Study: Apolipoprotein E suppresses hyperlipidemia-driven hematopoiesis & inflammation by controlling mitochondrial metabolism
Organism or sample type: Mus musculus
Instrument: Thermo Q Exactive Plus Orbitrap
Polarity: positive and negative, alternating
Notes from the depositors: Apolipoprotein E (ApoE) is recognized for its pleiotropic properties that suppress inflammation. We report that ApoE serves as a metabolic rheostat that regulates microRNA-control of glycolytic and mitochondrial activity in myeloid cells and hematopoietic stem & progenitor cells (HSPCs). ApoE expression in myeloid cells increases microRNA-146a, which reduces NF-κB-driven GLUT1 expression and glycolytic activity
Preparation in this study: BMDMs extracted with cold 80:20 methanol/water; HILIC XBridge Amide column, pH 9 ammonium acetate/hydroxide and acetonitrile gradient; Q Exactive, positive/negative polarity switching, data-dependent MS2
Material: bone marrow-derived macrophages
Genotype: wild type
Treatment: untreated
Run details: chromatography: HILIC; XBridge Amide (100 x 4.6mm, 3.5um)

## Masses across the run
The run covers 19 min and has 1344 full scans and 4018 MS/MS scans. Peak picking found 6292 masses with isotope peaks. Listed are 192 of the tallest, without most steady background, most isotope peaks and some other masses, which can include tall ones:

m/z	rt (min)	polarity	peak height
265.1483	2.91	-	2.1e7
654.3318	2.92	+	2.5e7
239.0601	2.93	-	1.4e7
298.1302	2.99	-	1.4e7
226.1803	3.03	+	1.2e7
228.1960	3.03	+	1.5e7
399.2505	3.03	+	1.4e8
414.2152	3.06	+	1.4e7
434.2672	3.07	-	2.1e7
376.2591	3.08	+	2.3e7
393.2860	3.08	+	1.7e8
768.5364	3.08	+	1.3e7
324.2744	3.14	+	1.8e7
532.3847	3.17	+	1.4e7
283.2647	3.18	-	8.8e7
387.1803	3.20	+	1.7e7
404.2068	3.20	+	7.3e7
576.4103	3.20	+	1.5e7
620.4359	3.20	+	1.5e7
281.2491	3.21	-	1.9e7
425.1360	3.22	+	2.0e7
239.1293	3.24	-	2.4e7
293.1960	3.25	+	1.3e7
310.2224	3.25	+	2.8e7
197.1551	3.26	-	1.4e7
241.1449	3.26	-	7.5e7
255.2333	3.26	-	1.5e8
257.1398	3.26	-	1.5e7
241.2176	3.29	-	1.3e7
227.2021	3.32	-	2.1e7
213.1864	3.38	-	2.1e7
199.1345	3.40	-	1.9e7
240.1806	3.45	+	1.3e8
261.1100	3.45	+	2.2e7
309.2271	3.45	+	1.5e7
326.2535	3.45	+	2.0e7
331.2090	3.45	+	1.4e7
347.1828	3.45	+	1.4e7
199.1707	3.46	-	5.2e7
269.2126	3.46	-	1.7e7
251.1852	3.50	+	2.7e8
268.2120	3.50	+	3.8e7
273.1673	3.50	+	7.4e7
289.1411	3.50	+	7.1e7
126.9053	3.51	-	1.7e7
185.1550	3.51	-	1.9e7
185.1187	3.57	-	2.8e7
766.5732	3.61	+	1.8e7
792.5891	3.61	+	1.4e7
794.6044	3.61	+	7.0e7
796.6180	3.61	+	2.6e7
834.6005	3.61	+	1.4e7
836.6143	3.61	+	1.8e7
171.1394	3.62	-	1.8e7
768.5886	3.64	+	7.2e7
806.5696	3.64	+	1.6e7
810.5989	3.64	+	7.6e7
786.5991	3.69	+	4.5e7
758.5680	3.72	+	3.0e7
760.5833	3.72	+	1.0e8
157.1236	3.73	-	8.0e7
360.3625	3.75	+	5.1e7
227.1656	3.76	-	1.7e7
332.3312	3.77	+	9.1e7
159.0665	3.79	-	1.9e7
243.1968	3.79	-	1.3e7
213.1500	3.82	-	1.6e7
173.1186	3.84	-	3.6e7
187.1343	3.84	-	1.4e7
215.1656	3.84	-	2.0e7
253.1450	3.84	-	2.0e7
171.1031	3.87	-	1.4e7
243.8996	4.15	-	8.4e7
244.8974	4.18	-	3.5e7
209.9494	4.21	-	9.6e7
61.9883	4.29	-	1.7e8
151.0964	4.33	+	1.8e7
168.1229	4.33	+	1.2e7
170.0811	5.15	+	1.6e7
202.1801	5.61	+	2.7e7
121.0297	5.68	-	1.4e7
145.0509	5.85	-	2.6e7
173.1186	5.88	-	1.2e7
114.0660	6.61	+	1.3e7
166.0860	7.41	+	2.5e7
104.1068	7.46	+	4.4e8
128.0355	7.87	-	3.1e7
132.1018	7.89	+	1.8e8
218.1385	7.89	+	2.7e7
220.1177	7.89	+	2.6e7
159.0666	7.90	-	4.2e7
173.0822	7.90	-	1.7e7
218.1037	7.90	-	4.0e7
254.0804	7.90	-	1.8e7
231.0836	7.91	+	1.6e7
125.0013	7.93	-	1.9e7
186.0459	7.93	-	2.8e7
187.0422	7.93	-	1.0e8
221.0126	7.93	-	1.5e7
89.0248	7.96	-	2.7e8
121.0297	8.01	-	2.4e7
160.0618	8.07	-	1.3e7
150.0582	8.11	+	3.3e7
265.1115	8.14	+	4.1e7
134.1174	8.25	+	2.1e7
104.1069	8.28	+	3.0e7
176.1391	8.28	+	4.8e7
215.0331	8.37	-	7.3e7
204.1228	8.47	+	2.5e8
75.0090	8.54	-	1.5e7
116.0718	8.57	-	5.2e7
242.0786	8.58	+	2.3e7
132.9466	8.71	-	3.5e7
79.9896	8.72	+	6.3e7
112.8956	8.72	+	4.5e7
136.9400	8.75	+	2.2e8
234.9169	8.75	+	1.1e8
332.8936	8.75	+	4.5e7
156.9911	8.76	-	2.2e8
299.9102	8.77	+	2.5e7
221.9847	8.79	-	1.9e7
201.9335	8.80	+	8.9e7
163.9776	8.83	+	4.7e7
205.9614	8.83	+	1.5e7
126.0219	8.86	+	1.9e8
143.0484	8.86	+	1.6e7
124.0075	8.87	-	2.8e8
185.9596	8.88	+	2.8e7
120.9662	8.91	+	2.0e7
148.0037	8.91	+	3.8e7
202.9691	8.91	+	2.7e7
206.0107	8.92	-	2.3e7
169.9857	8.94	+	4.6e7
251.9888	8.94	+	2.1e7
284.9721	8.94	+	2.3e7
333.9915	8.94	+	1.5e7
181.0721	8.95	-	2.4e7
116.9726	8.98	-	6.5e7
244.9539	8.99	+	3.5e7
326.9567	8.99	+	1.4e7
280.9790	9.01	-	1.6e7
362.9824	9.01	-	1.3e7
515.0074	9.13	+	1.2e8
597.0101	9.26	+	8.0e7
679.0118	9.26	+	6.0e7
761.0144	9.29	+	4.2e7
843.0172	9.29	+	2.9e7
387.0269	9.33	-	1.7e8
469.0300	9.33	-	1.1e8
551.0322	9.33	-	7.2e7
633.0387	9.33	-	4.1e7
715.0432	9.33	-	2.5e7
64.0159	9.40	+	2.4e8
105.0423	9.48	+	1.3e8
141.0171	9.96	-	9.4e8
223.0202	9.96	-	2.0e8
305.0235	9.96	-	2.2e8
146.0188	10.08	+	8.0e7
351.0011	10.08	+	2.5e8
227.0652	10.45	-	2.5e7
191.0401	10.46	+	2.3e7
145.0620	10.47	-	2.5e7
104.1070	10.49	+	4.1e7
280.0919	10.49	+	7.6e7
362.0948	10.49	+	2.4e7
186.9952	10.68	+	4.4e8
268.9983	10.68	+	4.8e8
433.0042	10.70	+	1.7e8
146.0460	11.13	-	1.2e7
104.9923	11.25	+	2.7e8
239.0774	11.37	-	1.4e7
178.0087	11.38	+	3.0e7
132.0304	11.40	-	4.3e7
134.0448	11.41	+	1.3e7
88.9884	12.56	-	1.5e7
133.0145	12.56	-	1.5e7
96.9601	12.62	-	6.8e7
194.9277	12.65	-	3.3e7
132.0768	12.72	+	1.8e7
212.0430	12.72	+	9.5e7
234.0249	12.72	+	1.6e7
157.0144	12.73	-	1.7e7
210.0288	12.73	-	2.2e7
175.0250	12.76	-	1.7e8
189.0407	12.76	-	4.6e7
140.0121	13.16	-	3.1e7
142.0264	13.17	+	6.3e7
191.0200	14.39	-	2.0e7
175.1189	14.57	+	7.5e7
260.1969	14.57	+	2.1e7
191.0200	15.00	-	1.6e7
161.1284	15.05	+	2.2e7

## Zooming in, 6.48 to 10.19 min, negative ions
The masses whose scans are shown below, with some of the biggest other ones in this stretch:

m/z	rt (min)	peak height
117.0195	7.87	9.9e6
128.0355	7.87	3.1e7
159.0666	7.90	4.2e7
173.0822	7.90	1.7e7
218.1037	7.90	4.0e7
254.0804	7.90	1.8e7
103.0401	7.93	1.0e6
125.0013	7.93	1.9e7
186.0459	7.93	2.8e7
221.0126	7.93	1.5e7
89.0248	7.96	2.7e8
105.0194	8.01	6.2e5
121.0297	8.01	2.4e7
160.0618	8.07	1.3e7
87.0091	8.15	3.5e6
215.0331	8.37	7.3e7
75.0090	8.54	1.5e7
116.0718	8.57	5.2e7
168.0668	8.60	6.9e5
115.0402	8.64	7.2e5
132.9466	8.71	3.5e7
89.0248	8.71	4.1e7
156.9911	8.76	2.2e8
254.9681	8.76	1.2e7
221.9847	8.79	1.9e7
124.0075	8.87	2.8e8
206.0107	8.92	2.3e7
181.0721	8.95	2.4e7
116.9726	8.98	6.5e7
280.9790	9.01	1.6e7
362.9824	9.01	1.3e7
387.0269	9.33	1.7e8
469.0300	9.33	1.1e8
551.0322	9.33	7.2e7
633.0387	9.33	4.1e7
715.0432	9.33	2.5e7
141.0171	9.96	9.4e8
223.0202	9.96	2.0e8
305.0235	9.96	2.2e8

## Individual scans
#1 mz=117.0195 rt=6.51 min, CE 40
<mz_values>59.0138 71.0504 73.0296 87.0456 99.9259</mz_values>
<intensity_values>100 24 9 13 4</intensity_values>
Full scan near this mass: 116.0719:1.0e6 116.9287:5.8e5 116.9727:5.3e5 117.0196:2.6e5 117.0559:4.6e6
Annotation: The ion is C4H5O4-. Confidence 1.00.
Fragment ions: m/z 59.0138 C2H3O2- loss of C2H2O2 | m/z 73.0296 C3H5O2- loss of CO2

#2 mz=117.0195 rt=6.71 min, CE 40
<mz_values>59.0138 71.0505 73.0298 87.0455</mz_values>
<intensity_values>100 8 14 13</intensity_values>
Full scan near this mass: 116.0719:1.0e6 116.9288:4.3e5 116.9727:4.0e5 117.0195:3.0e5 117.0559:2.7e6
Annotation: The ion is C4H5O4-. Confidence 1.00.
Fragment ions: m/z 59.0138 C2H3O2- loss of C2H2O2 | m/z 73.0298 C3H5O2- loss of CO2

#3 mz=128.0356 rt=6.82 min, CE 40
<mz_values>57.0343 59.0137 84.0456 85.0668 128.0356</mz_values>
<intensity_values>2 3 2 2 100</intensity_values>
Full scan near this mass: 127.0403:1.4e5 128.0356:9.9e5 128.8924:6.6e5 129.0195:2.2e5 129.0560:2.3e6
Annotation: The ion is C5H6NO3-. Confidence 0.99.
Fragment ions: m/z 57.0343 C3H5O- loss of C2HNO2 | m/z 59.0137 C2H3O2- loss of C3H3NO | m/z 84.0456 C4H6NO- loss of CO2 | m/z 128.0356 precursor

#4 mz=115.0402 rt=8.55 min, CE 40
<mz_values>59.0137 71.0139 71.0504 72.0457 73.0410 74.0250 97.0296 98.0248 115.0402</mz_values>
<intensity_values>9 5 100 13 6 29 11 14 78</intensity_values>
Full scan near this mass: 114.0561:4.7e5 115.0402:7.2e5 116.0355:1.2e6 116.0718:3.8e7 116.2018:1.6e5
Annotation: Likely 5-oxopentanoate, O=CCCCC(=O)O (C5H8O3, [M-H]-). Confidence 0.72. Class: Fatty Acyls.
Possible structures for C5H8O3 [M-H]- (probability): 5-oxopentanoate, O=CCCCC(=O)O: 0.72 | Levulinic acid, CC(=O)CCC(=O)O: 0.04 | something else: 0.24
Fragment ions: m/z 59.0137 C2H3O2- acetate or sugar cross-ring ion | m/z 71.0139 C3H3O2- loss of C2H4O | m/z 71.0504 C4H7O- loss of CO2 | m/z 97.0296 C5H5O2- loss of H2O | m/z 115.0402 precursor

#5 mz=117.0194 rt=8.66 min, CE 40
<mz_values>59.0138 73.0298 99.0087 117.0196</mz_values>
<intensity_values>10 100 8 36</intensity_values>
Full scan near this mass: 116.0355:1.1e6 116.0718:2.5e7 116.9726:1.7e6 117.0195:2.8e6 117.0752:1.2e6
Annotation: The ion is C4H5O4-. Confidence 1.00.
Fragment ions: m/z 59.0138 C2H3O2- loss of C2H2O2 | m/z 73.0298 C3H5O2- loss of CO2 | m/z 99.0087 C4H3O3- loss of H2O | m/z 117.0196 precursor

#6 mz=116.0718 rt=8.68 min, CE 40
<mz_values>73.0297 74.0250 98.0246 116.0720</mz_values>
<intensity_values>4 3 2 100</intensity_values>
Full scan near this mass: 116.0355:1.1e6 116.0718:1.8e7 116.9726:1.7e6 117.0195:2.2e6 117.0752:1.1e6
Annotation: The ion is C5H10NO2-. Confidence 1.00.
Fragment ions: m/z 73.0297 C3H5O2- loss of C2H5N | m/z 74.0250 C2H4NO2- loss of C3H6 | m/z 116.0720 precursor

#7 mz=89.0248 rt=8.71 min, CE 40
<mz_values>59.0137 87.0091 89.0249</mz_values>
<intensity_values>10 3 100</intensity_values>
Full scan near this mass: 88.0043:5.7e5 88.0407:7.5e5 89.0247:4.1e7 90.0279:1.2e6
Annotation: Ion C3H5O3-, likely [M-H]- of C3H6O3; structure open. Confidence 0.99.
Possible structures for C3H6O3 [M-H]- (probability): 3-hydroxypropionic acid, O=C(O)CCO: 0.28 | Methoxyacetic acid, COCC(=O)O: 0.08 | Lactic acid, CC(O)C(=O)O: 0.08 | Dihydroxyacetone, O=C(CO)CO: 0.06 | 3-(hydroxymethyl)oxiran-2-ol, OCC1OC1O: 0.04 | something else: 0.46
Fragment ions: m/z 59.0137 C2H3O2- loss of CH2O | m/z 89.0249 precursor

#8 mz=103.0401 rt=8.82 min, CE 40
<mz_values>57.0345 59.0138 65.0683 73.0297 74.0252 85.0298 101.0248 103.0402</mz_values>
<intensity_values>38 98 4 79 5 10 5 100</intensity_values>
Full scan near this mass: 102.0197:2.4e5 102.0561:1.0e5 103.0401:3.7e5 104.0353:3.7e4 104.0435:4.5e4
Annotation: The ion is C4H7O3-. Confidence 1.00.
Fragment ions: m/z 57.0345 C3H5O- loss of CH2O2 | m/z 59.0138 C2H3O2- loss of C2H4O | m/z 73.0297 C3H5O2- loss of CH2O | m/z 85.0298 C4H5O2- loss of H2O | m/z 103.0402 precursor

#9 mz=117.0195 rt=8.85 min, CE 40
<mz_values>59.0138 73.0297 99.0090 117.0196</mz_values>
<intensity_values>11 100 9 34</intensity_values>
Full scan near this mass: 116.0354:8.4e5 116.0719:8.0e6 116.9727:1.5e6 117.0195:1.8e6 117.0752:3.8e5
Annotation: The ion is C4H5O4-. Confidence 1.00.
Fragment ions: m/z 59.0138 C2H3O2- loss of C2H2O2 | m/z 73.0297 C3H5O2- loss of CO2 | m/z 99.0090 C4H3O3- loss of H2O | m/z 117.0196 precursor

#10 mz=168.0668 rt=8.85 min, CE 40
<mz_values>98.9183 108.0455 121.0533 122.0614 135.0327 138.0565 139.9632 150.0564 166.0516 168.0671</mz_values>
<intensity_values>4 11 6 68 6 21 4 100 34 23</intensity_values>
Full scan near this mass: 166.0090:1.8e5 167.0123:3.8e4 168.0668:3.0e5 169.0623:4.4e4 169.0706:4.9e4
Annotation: [M-H]- of pyridoxine (C8H11NO3); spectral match. C(O)c1cnc(C)c(O)c1CO.
Fragment ions: m/z 108.0455 C6H6NO- loss of C2H4O2 | m/z 122.0614 C7H8NO- loss of CH2O2 | m/z 138.0565 C7H8NO2- loss of CH2O | m/z 150.0564 C8H8NO2- loss of H2O | m/z 168.0671 precursor

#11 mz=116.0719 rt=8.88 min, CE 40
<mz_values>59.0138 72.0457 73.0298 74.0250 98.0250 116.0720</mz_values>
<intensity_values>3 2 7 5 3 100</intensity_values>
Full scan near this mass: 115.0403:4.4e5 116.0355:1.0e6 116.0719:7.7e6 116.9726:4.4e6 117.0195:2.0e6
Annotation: The ion is C5H10NO2-. Confidence 1.00. Class: Carboxylic acids and derivatives.
Fragment ions: m/z 59.0138 C2H3O2- loss of C3H7N | m/z 72.0457 C3H6NO- loss of C2H4O | m/z 73.0298 C3H5O2- loss of C2H5N | m/z 74.0250 C2H4NO2- loss of C3H6 | m/z 116.0720 precursor

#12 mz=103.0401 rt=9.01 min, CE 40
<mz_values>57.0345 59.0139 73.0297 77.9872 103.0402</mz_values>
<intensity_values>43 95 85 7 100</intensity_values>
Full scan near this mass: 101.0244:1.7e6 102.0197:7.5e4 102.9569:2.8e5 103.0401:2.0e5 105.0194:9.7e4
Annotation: The ion is C4H7O3-. Confidence 1.00.
Fragment ions: m/z 57.0345 C3H5O- loss of CH2O2 | m/z 59.0139 C2H3O2- loss of C2H4O | m/z 73.0297 C3H5O2- loss of CH2O | m/z 103.0402 precursor

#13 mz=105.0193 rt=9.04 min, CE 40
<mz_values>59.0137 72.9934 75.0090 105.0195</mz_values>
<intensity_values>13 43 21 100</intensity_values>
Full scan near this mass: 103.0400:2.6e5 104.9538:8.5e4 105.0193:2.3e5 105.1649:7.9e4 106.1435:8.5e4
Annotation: The ion is C3H5O4-. Confidence 1.00.
Fragment ions: m/z 59.0137 C2H3O2- loss of CH2O2 | m/z 72.9934 C2HO3- loss of CH4O | m/z 75.0090 C2H3O3- loss of CH2O | m/z 105.0195 precursor

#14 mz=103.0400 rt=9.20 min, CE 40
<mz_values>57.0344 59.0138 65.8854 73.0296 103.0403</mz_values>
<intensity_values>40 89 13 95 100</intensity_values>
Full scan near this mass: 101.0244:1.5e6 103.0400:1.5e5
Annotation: The ion is C4H7O3-. Confidence 1.00.
Fragment ions: m/z 57.0344 C3H5O- loss of CH2O2 | m/z 59.0138 C2H3O2- loss of C2H4O | m/z 73.0296 C3H5O2- loss of CH2O | m/z 103.0403 precursor

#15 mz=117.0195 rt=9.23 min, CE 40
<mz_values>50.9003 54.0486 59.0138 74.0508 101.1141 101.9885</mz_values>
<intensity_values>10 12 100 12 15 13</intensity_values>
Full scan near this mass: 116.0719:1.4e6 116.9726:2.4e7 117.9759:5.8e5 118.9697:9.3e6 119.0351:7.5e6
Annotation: The ion is C4H5O4-. Confidence 0.98.
Fragment ions: m/z 59.0138 C2H3O2- loss of C2H2O2

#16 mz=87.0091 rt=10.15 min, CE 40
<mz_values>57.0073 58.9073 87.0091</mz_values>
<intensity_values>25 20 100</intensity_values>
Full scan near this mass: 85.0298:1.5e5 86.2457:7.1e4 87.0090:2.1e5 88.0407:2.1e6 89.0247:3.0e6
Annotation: Tentative composition C3H3O3-. May be an in-source fragment.

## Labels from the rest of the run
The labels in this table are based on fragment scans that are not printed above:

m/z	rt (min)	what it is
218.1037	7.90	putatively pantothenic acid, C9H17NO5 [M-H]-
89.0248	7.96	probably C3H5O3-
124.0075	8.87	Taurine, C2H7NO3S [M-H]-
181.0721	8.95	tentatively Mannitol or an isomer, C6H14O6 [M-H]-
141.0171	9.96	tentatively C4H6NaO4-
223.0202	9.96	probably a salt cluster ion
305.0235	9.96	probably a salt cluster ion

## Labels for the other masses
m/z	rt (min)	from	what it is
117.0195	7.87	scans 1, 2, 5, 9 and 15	C4H5O4-
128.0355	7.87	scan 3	C5H6NO3-
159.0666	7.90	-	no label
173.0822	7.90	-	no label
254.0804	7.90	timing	probably [M+Cl]- of the molecule that gives 218.1037 (putatively pantothenic acid)
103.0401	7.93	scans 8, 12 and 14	C4H7O3-
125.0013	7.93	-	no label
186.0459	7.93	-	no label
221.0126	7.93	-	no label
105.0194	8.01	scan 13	C3H5O4-
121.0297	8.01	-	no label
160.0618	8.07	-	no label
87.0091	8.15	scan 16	tentatively C3H3O3-
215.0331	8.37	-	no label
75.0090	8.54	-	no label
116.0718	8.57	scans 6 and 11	C5H10NO2-
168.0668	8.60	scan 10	putatively pyridoxine, C8H11NO3 [M-H]-
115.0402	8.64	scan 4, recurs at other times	likely 5-oxopentanoate, C5H8O3 [M-H]- (perhaps background, or a peak's tail)
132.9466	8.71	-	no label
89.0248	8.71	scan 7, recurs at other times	probably C3H6O3 [M-H]- (perhaps background, or a peak's tail)
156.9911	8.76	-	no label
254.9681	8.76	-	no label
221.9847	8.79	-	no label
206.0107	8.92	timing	probably [M-H+CH3COONa]- of the molecule that gives 124.0075 (Taurine)
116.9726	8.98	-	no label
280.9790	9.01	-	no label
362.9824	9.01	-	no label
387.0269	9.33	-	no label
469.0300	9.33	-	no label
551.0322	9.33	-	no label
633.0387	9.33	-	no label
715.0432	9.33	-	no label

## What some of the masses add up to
- At 7.90 min, 2 masses probably come from one molecule, putatively pantothenic acid (C9H17NO5): 218.1037 [M-H]- and 254.0804 [M+Cl]-.
- At 8.87 min, 2 masses probably come from one molecule, Taurine (C2H7NO3S): 124.0075 [M-H]- and 206.0107 [M-H+CH3COONa]-.